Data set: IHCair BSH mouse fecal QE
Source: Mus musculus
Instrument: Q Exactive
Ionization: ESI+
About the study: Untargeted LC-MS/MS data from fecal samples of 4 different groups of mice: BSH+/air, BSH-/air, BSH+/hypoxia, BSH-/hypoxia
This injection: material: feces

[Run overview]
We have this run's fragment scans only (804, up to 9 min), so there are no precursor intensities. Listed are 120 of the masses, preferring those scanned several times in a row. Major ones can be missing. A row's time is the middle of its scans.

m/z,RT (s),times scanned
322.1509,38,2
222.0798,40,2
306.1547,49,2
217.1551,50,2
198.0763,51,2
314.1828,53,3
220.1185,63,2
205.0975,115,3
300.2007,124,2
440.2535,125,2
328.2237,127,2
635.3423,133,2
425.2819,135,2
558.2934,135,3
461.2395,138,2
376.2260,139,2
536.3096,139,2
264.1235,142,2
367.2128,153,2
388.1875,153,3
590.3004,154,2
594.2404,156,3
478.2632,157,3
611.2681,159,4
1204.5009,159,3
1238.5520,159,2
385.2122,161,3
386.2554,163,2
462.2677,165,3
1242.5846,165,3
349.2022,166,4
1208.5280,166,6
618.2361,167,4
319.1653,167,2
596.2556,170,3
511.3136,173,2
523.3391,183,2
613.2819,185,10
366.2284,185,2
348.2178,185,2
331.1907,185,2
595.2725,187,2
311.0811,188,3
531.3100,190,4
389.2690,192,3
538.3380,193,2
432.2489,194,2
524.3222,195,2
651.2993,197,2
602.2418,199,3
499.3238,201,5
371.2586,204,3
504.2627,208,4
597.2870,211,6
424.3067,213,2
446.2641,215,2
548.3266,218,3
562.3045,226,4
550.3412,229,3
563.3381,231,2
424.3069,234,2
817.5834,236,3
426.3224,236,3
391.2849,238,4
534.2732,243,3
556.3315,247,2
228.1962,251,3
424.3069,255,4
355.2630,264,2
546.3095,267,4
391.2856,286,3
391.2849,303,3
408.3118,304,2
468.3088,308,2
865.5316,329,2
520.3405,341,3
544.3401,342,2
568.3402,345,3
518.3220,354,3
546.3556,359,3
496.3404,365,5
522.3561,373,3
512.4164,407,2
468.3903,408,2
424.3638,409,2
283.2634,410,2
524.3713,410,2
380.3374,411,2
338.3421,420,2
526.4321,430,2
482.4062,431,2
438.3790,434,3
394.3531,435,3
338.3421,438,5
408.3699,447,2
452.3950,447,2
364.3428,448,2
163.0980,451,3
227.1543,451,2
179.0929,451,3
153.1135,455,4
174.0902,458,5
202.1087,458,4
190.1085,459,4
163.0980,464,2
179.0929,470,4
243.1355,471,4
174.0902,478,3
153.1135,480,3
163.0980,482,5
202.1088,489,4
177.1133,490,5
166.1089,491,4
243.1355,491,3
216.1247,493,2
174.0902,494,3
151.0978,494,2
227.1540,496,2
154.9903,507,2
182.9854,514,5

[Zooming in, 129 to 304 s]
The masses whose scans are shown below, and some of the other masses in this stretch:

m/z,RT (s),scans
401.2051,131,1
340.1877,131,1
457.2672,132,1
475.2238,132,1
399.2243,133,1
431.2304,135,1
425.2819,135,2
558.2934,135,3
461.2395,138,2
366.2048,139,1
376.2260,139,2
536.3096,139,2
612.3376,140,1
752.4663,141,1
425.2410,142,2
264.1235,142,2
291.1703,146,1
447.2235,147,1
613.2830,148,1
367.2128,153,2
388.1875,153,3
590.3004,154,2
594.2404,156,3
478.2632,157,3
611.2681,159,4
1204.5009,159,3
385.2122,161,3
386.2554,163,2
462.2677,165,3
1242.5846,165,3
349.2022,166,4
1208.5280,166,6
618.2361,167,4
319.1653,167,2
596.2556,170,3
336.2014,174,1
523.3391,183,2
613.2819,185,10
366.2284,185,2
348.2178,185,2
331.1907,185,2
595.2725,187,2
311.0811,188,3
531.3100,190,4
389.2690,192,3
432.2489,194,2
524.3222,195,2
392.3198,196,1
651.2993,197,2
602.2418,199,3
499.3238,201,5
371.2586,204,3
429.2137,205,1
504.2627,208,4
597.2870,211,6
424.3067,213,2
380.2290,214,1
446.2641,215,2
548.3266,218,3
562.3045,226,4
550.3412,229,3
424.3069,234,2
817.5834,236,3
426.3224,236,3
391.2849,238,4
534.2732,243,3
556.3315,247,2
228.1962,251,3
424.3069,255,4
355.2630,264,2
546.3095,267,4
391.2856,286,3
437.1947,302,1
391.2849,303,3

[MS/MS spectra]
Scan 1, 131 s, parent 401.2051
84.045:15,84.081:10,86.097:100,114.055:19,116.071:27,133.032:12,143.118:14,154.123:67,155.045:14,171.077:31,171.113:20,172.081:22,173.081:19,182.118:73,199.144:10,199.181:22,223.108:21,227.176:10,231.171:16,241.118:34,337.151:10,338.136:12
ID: Fragments with one fitting formula: 171.113 C8H15N2O2+, 171.077 C7H11N2O3+, 155.045 C6H7N2O3+, 154.123 C9H16NO+, 143.118 C7H15N2O+, 116.071 C5H10NO2+, 114.055 C5H8NO2+, 86.097 C5H12N+, 84.081 C5H10N+, 84.045 C4H6NO+.

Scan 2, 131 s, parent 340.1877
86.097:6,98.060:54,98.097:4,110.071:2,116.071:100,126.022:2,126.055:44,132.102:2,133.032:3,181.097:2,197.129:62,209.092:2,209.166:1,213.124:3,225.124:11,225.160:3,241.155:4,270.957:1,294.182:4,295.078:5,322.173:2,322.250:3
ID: C16H26N3O5+; most likely C16H25N3O5 as [M+H]+. No structure assigned. Estimated probability 0.97. Likely class: Carboxylic acids and derivatives.
Peaks: 86.097 C5H12N+; 98.060 C5H8NO+; 116.071 C5H10NO2+; 126.055 C6H8NO2+; 197.129 C10H17N2O2+; 225.124 C11H17N2O3+; 294.182 C15H24N3O3+ (loss of CH2O2)
Possible structures for C16H25N3O5 [M+H]+ (probability): CC(C)C(NC(=O)C1CCCN1C=O)C(=O)N1CCCC1C(=O)O (in silico), p=17%; CC(C)CC(NC(=O)C1CCC(=O)N1)C(=O)N1CCCC1C(=O)O, p=4%; not listed, p=79%

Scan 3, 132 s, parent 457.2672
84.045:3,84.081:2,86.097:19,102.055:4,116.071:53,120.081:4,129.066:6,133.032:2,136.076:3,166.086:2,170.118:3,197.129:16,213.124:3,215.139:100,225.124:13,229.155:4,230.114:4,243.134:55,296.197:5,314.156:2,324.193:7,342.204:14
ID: C21H37N4O7+; most likely C21H36N4O7 as [M+H]+. No structure assigned. Estimated probability 0.91. Likely class: Carboxylic acids and derivatives.
Peaks: 86.097 C5H12N+; 116.071 C5H10NO2+; 120.081 C8H10N+; 129.066 C5H9N2O2+; 197.129 C10H17N2O2+; 215.139 C10H19N2O3+; 225.124 C11H17N2O3+; 243.134 C11H19N2O4+; 296.197 C15H26N3O3+; 342.204 C16H28N3O5+
Possible structures for C21H36N4O7 [M+H]+ (probability): CCC(C)C(NC(=O)C(N)CCC(=O)O)C(=O)NC(C(=O)N1CCCC1C(=O)O)C(C)C (in silico), p=8%; CC(C)CC(NC(=O)C(N)CCC(=O)O)C(=O)NC(C(=O)N1CCCC1C(=O)O)C(C)C (in silico), p=6%; not listed, p=86%

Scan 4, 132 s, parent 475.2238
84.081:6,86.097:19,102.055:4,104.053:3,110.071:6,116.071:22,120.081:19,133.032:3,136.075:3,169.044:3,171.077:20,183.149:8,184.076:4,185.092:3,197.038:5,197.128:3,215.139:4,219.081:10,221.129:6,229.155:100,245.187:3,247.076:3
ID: Composition C20H35N4O7S+; not identified further. Estimated probability 0.97.
Peaks: 84.081 C5H10N+; 86.097 C5H12N+; 102.055 C4H8NO2+; 110.071 C5H8N3+; 116.071 C5H10NO2+; 120.081 C8H10N+; 171.077 C7H11N2O3+; 183.149 C10H19N2O+; 221.129 C12H17N2O2+; 229.155 C11H21N2O3+

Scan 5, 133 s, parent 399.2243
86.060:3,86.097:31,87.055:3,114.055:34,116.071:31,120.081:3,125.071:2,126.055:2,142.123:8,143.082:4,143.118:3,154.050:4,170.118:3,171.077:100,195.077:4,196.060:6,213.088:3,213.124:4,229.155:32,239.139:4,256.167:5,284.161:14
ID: C18H31N4O6+; most likely C18H30N4O6 as [M+H]+. No structure assigned. Estimated probability 0.99. Likely class: Polypeptides.
Peaks: 86.097 C5H12N+; 114.055 C5H8NO2+; 116.071 C5H10NO2+; 142.123 C8H16NO+; 154.050 C7H8NO3+; 171.077 C7H11N2O3+; 196.060 C9H10NO4+; 213.124 C10H17N2O3+; 229.155 C11H21N2O3+; 256.167 C12H22N3O3+; 284.161 C13H22N3O4+

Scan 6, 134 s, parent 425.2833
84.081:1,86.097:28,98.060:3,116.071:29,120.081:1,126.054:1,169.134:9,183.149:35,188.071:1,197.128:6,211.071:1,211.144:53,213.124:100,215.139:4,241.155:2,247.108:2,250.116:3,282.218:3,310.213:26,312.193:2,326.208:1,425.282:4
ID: Tentative formulas, best first: C23H41N2O3S+, score 0.42. Fragments with one fitting formula: 169.134 C9H17N2O+, 116.071 C5H10NO2+, 86.097 C5H12N+.

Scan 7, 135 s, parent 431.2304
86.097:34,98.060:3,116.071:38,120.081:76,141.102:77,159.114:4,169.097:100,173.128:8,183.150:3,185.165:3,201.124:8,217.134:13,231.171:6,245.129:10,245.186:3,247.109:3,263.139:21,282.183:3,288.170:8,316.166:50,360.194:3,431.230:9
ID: C22H31N4O5+; most likely C22H30N4O5 as [M+H]+. No structure assigned. Estimated probability 0.96. Likely class: Polypeptides.
Peaks: 86.097 C5H12N+; 116.071 C5H10NO2+; 120.081 C8H10N+; 141.102 C7H13N2O+; 169.097 C8H13N2O2+; 173.128 C8H17N2O2+; 201.124 C9H17N2O3+; 217.134 C13H17N2O+; 231.171 C11H23N2O3+; 245.129 C14H17N2O2+; 263.139 C14H19N2O3+; 288.170 C16H22N3O2+; 316.166 C17H22N3O3+; 431.230 precursor
Possible structures for C22H30N4O5 [M+H]+ (probability): CC(N)C(=O)N1CCCC1C(=O)NC(Cc1ccccc1)C(=O)N1CCCC1C(=O)O (in silico), p=22%; not listed, p=78%

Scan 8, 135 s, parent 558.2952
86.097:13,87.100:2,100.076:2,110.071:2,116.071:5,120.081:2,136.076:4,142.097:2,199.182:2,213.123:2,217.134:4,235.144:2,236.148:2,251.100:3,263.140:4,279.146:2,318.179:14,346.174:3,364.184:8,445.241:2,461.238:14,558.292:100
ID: Fragments with one fitting formula: 142.097 C6H12N3O+, 136.076 C8H10NO+, 120.081 C8H10N+, 116.071 C5H10NO2+, 110.071 C5H8N3+, 100.076 C5H10NO+, 86.097 C5H12N+.

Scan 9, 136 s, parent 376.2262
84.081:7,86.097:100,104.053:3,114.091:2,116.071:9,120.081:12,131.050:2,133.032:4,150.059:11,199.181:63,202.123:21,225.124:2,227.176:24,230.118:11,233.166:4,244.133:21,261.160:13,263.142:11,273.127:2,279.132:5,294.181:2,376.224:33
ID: [M+H]+ of C17H33N3O4S; a weak lead is Leu-Ile-Met, CCC(C)C(NC(=O)C(N)CC(C)C)C(=O)NC(CCSC)C(=O)O or something close to it. Estimated probability 0.51.
Peaks: 84.081 C5H10N+; 86.097 C5H12N+; 116.071 C5H10NO2+; 120.081 C8H10N+; 150.059 C5H12NO2S+; 199.181 C11H23N2O+; 202.123 C13H16NO+; 227.176 C12H23N2O2+; 233.166 C14H21N2O+; 261.160 C15H21N2O2+; 263.142 C11H23N2O3S+; 376.224 precursor

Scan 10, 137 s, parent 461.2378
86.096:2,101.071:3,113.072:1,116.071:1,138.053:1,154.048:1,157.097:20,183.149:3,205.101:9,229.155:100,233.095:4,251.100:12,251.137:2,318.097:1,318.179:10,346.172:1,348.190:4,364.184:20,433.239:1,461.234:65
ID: Tentative formulas, best first: C21H34N4NaO6+, score 0.14. Fragments with one fitting formula: 157.097 C7H13N2O2+.

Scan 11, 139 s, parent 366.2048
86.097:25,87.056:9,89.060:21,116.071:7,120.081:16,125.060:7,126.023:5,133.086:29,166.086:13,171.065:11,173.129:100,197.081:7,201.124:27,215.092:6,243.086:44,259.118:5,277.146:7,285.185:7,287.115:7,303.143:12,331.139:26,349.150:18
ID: Fragments with one fitting formula: 173.129 C8H17N2O2+, 133.086 C6H13O3+, 125.060 C7H9O2+, 120.081 C8H10N+, 116.071 C5H10NO2+, 89.060 C4H9O2+, 87.056 C3H7N2O+, 86.097 C5H12N+.

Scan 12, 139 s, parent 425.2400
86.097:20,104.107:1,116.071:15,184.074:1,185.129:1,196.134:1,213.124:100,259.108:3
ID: Best ion formula, uncertain: C20H33N4O6+. Estimated probability 0.80. Likely class: Polypeptides.
Peaks: 86.097 C5H12N+; 116.071 C5H10NO2+; 213.124 C10H17N2O3+

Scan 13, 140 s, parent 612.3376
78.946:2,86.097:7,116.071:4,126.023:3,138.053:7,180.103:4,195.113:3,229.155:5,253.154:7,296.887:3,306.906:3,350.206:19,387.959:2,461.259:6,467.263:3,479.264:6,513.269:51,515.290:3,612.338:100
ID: Best ion formula, uncertain: C30H47N5NaO7+. Estimated probability 0.65.
Peaks: 86.097 C5H12N+; 116.071 C5H10NO2+; 138.053 C5H9NNaO2+; 180.103 C10H14NO2+; 195.113 C10H15N2O2+; 229.155 C11H21N2O3+; 253.154 C11H19N5O2+•; 350.206 C16H29N3NaO4+; 467.263 C24H36N4NaO4+; 479.264 C25H36N4NaO4+; 513.269 C25H38N4NaO6+ (loss of C5H9NO); 612.338 precursor

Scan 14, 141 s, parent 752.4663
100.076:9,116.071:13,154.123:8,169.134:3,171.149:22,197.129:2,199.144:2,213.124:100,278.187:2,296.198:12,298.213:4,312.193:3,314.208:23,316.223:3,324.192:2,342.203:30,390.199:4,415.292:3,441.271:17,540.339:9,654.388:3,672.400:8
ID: Fragments with one fitting formula: 171.149 C9H19N2O+, 154.123 C9H16NO+, 116.071 C5H10NO2+, 100.076 C5H10NO+.

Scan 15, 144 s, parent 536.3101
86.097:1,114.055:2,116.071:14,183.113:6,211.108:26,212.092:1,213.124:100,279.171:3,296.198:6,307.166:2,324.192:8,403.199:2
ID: Tentative formulas, best first: C29H43N3NaO5+, score 0.15. Fragments with one fitting formula: 116.071 C5H10NO2+.

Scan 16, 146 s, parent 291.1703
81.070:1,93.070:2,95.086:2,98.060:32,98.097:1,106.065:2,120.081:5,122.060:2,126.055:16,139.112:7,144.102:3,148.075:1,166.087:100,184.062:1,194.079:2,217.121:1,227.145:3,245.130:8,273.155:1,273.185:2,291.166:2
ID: C16H23N2O3+; most likely C16H22N2O3 as [M+H]+. No structure assigned. Estimated probability 0.80.
Peaks: 98.060 C5H8NO+; 120.081 C8H10N+; 126.055 C6H8NO2+; 139.112 C9H15O+; 166.087 C9H12NO2+; 245.130 C14H17N2O2+ (loss of C2H6O)

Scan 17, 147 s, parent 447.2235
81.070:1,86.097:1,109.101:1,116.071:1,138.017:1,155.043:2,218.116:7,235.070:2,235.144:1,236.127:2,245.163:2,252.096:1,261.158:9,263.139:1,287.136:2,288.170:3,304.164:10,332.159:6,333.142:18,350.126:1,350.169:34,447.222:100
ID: Best ion formula, uncertain: C20H32N4NaO6+. A better scan would help confirm this. Estimated probability 0.52.
Peaks: 155.043 C4H8N2NaO3+; 218.116 C11H17NNaO2+; 235.070 C9H12N2NaO4+; 235.144 C13H19N2O2+; 245.163 C13H22N2NaO+; 261.158 C13H22N2NaO2+; 304.164 C14H23N3NaO3+; 332.159 C15H23N3NaO4+; 333.142 C15H22N2NaO5+; 350.169 C15H25N3NaO5+ (loss of C5H7NO); 447.222 precursor

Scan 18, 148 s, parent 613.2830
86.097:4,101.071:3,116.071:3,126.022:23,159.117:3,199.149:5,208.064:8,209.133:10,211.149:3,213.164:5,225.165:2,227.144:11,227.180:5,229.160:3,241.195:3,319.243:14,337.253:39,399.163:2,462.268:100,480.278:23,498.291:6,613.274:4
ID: Composition C26H49N2O10S2+; not identified further.

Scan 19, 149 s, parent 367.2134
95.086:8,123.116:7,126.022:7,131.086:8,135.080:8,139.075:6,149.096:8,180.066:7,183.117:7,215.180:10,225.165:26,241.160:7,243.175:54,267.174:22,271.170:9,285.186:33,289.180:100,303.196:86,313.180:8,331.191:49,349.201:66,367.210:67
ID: Best ion formula, uncertain: C20H31O6+. A better scan would help confirm this. Estimated probability 0.69.
Peaks: 95.086 C7H11+; 123.116 C9H15+; 131.086 C10H11+; 135.080 C9H11O+; 139.075 C8H11O2+; 149.096 C10H13O+; 183.117 C14H15+; 215.180 C16H23+; 225.165 C17H21+; 241.160 C17H21O+; 243.175 C17H23O+; 267.174 C19H23O+; 271.170 C18H23O2+; 285.186 C19H25O2+; 289.180 C18H25O3+ (loss of C2H6O3); 303.196 C19H27O3+ (loss of CH2O2 + H2O); 313.180 C20H25O3+ (loss of 3 H2O); 331.191 C20H27O4+ (loss of 2 H2O); 349.201 C20H29O5+ (loss of H2O); 367.210 precursor

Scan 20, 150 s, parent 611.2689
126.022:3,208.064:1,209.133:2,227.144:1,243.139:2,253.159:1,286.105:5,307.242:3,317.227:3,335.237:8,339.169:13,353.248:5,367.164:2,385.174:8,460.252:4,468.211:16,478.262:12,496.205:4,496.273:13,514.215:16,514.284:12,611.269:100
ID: C26H47N2O10S2+; most likely C26H43NO10S2 as [M+NH4]+. No structure assigned. Estimated probability 0.85. Likely class: Steroids and steroid derivatives. A better scan would help confirm this.
Peaks: 126.022 C2H8NO3S+; 208.064 C7H14NO4S+; 227.144 C16H19O+; 243.139 C16H19O2+; 367.164 C19H29NO2S2+•; 468.211 C23H36N2O4S2+•; 496.205 C21H38NO8S2+; 514.215 C21H40NO9S2+ (loss of C5H7NO); 514.284 C26H44NO7S+ (loss of H3NO3S); 611.269 precursor
Possible structures for C26H43NO10S2 [M+NH4]+ (probability): Taurocholenate sulfate, CC(C=CC(=O)NCCS(=O)(=O)O)C1CCC2C3C(O)CC4CC(OS(=O)(=O)O)CCC4(C)C3CC(O)C12C, p=8%; CC(CCC(=O)NCCS(=O)(=O)O)C1CCC2C3C(OS(=O)(=O)O)CC4CC(=O)CCC4(C)C3CC(O)C12C (in silico), p=6%; CC(CCC(=O)NCCS(=O)(=O)O)C1CCC2C3C(O)CC4CC(=O)CCC4(C)C3CC(OS(=O)(=O)O)C12C (in silico), p=4%; not listed, p=82%

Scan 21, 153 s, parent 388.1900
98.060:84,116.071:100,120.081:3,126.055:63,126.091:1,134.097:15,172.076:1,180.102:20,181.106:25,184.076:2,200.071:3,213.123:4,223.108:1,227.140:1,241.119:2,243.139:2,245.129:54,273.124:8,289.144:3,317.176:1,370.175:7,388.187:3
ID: Tentative formulas, best first: C17H30N3O5S+, score 0.76. Top candidate: [M+H]+ of C17H29N3O5S. Assuming C17H30N3O5S+: assigned ions: 273.124 C15H17N2O3+, 245.129 C14H17N2O2+, 181.106 C11H17S+, 180.102 C10H14NO2+, 134.097 C9H12N+, 126.055 C6H8NO2+, 116.071 C5H10NO2+, 98.060 C5H8NO+.

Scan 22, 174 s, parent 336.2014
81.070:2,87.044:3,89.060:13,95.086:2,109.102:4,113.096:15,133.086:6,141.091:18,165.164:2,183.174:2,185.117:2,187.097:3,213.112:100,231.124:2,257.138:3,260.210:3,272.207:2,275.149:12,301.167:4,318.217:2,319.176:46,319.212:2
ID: Tentative formulas, best first: C15H30NO7+, score 0.68. Top candidate: [M+NH4]+ of C15H26O7. Assuming C15H30NO7+: fragment formulas: 319.176 C15H27O7+, 275.149 C13H23O6+, 141.091 C8H13O2+, 133.086 C6H13O3+, 113.096 C7H13O+, 89.060 C4H9O2+. Precursor loses NH3 to 319.176.

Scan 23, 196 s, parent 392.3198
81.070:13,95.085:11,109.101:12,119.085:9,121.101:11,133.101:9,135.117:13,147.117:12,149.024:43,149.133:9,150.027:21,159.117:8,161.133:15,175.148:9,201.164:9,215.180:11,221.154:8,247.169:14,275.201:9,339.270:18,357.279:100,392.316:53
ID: Fragments with one fitting formula: 161.133 C12H17+, 159.117 C12H15+, 149.133 C11H17+, 147.117 C11H15+, 135.117 C10H15+, 133.101 C10H13+, 121.101 C9H13+, 119.085 C9H11+, 109.101 C8H13+, 95.085 C7H11+, 81.070 C6H9+.

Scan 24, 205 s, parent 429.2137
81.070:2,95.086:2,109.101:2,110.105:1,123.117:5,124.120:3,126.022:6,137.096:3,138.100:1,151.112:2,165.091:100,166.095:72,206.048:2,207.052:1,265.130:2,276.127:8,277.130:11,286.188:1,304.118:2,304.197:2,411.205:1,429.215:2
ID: Tentative formulas, best first: C22H29N4O5+, score 0.75. Top candidate: [M+H]+ of C22H28N4O5. Assuming C22H29N4O5+: assigned ions: 277.130 C13H17N4O3+, 165.091 C10H13O2+, 123.117 C9H15+.

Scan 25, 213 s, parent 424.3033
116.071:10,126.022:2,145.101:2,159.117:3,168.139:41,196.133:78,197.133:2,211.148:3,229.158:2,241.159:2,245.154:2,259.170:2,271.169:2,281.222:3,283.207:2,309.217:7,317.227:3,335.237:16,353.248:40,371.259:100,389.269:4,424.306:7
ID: Fragments with one fitting formula: 168.139 C10H18NO+, 116.071 C5H10NO2+.

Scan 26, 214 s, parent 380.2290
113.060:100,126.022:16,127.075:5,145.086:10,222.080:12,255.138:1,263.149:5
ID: Tentative formulas, best first: C17H34NO8+, score 0.24. Fragments with one fitting formula: 145.086 C7H13O3+, 127.075 C7H11O2+, 113.060 C6H9O2+.

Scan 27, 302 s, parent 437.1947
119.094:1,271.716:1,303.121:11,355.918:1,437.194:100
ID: C24H30NaO6+; most likely C24H30O6 as [M+Na]+. No structure assigned. A better scan would help confirm this. Estimated probability 0.91.
Peaks: 303.121 C15H20NaO5+; 437.194 precursor
Possible structures for C24H30O6 [M+Na]+ (probability): Dimethyldibenzylidene sorbitol, Cc1ccc(C2OC3COC(c4ccc(C)c(C)c4)OC3C(C(O)CO)O2)cc1C, p=21%; CCc1ccc(C2OC3COC(c4ccc(CC)cc4)OC3C(C(O)CO)O2)cc1, p=5%; Cc1ccc(C2OC3COC(c4ccc(C)cc4C)OC3C(C(O)CO)O2)c(C)c1, p=4%; Cc1ccc(C2OCC(C3OC(c4ccc(C)c(C)c4)OC3C(O)CO)O2)cc1C, p=4%; not listed, p=66%

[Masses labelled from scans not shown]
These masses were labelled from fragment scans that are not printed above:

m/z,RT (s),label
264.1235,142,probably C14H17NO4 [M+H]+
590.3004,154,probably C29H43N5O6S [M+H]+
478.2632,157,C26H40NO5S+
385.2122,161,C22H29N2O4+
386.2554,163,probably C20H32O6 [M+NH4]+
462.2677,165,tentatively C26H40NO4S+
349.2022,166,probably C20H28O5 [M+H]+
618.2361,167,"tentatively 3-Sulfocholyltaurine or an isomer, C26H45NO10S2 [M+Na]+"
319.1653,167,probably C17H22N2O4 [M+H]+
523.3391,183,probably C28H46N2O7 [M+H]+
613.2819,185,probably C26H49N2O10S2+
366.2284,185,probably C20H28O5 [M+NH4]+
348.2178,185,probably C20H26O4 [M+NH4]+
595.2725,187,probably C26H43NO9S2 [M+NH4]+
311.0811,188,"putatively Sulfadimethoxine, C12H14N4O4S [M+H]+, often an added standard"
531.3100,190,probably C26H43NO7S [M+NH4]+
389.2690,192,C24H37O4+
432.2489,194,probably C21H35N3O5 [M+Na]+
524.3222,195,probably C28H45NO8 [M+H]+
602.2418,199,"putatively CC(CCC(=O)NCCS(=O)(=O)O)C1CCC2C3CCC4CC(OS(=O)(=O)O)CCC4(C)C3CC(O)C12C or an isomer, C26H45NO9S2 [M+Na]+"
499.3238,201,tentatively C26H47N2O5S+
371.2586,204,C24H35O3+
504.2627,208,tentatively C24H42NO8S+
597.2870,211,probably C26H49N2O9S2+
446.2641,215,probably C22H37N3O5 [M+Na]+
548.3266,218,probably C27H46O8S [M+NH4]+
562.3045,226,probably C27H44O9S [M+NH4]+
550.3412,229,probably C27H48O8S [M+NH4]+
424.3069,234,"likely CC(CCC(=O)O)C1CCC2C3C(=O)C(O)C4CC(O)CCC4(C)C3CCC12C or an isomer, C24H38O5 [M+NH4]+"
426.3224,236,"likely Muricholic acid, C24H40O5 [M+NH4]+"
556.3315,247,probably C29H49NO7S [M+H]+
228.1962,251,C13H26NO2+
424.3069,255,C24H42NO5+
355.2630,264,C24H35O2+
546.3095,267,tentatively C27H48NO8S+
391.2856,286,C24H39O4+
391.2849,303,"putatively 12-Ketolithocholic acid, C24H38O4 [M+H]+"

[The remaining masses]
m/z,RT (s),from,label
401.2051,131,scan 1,unknown
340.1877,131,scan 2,probably C16H25N3O5 [M+H]+
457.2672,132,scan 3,probably C21H36N4O7 [M+H]+
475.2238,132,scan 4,C20H35N4O7S+
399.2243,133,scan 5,probably C18H30N4O6 [M+H]+
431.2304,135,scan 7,probably C22H30N4O5 [M+H]+
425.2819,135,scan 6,unknown
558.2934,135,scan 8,unknown
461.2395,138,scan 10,unknown
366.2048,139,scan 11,unknown
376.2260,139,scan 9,"tentatively Leu-Ile-Met or an isomer, C17H33N3O4S [M+H]+"
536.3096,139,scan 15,unknown
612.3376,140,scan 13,tentatively C30H47N5NaO7+
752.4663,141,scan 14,unknown
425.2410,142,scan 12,tentatively C20H33N4O6+
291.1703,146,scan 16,probably C16H22N2O3 [M+H]+
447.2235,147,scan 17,tentatively C20H32N4NaO6+
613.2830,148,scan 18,probably C26H49N2O10S2+
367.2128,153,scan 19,tentatively C20H31O6+
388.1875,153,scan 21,unknown
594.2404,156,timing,probably [M+H]+ of the molecule that gives 611.2681 (C26H43NO10S2)
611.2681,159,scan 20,probably C26H43NO10S2 [M+NH4]+
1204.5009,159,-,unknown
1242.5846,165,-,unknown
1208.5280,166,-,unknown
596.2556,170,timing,probably [M+H]+ of the molecule that gives 618.2361 (tentatively 3-Sulfocholyltaurine or an isomer)
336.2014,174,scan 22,unknown
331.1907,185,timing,probably [M+H-H2O]+ of the molecule that gives 366.2284 (C20H28O5)
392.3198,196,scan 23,unknown
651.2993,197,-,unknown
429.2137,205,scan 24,unknown
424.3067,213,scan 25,unknown
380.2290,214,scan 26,unknown
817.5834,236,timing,probably [2M+H]+ of the molecule that gives 426.3224 (likely Muricholic acid)
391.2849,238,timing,probably [M+H-H2O]+ of the molecule that gives 426.3224 (likely Muricholic acid)
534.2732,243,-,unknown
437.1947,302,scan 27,probably C24H30O6 [M+Na]+

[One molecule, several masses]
- At 159 s, 2 masses probably come from one molecule, C26H43NO10S2: 611.2681 [M+NH4]+ and 594.2404 [M+H]+.
- At 167 s, 2 masses probably come from one molecule, tentatively 3-Sulfocholyltaurine or an isomer (C26H45NO10S2): 618.2361 [M+Na]+ and 596.2556 [M+H]+.
- At 185 s, 2 masses probably come from one molecule, C20H28O5: 366.2284 [M+NH4]+ and 331.1907 [M+H-H2O]+.
- At 236 s, 3 masses probably come from one molecule, likely Muricholic acid (C24H40O5): 426.3224 [M+NH4]+, 391.2849 [M+H-H2O]+ and 817.5834 [2M+H]+.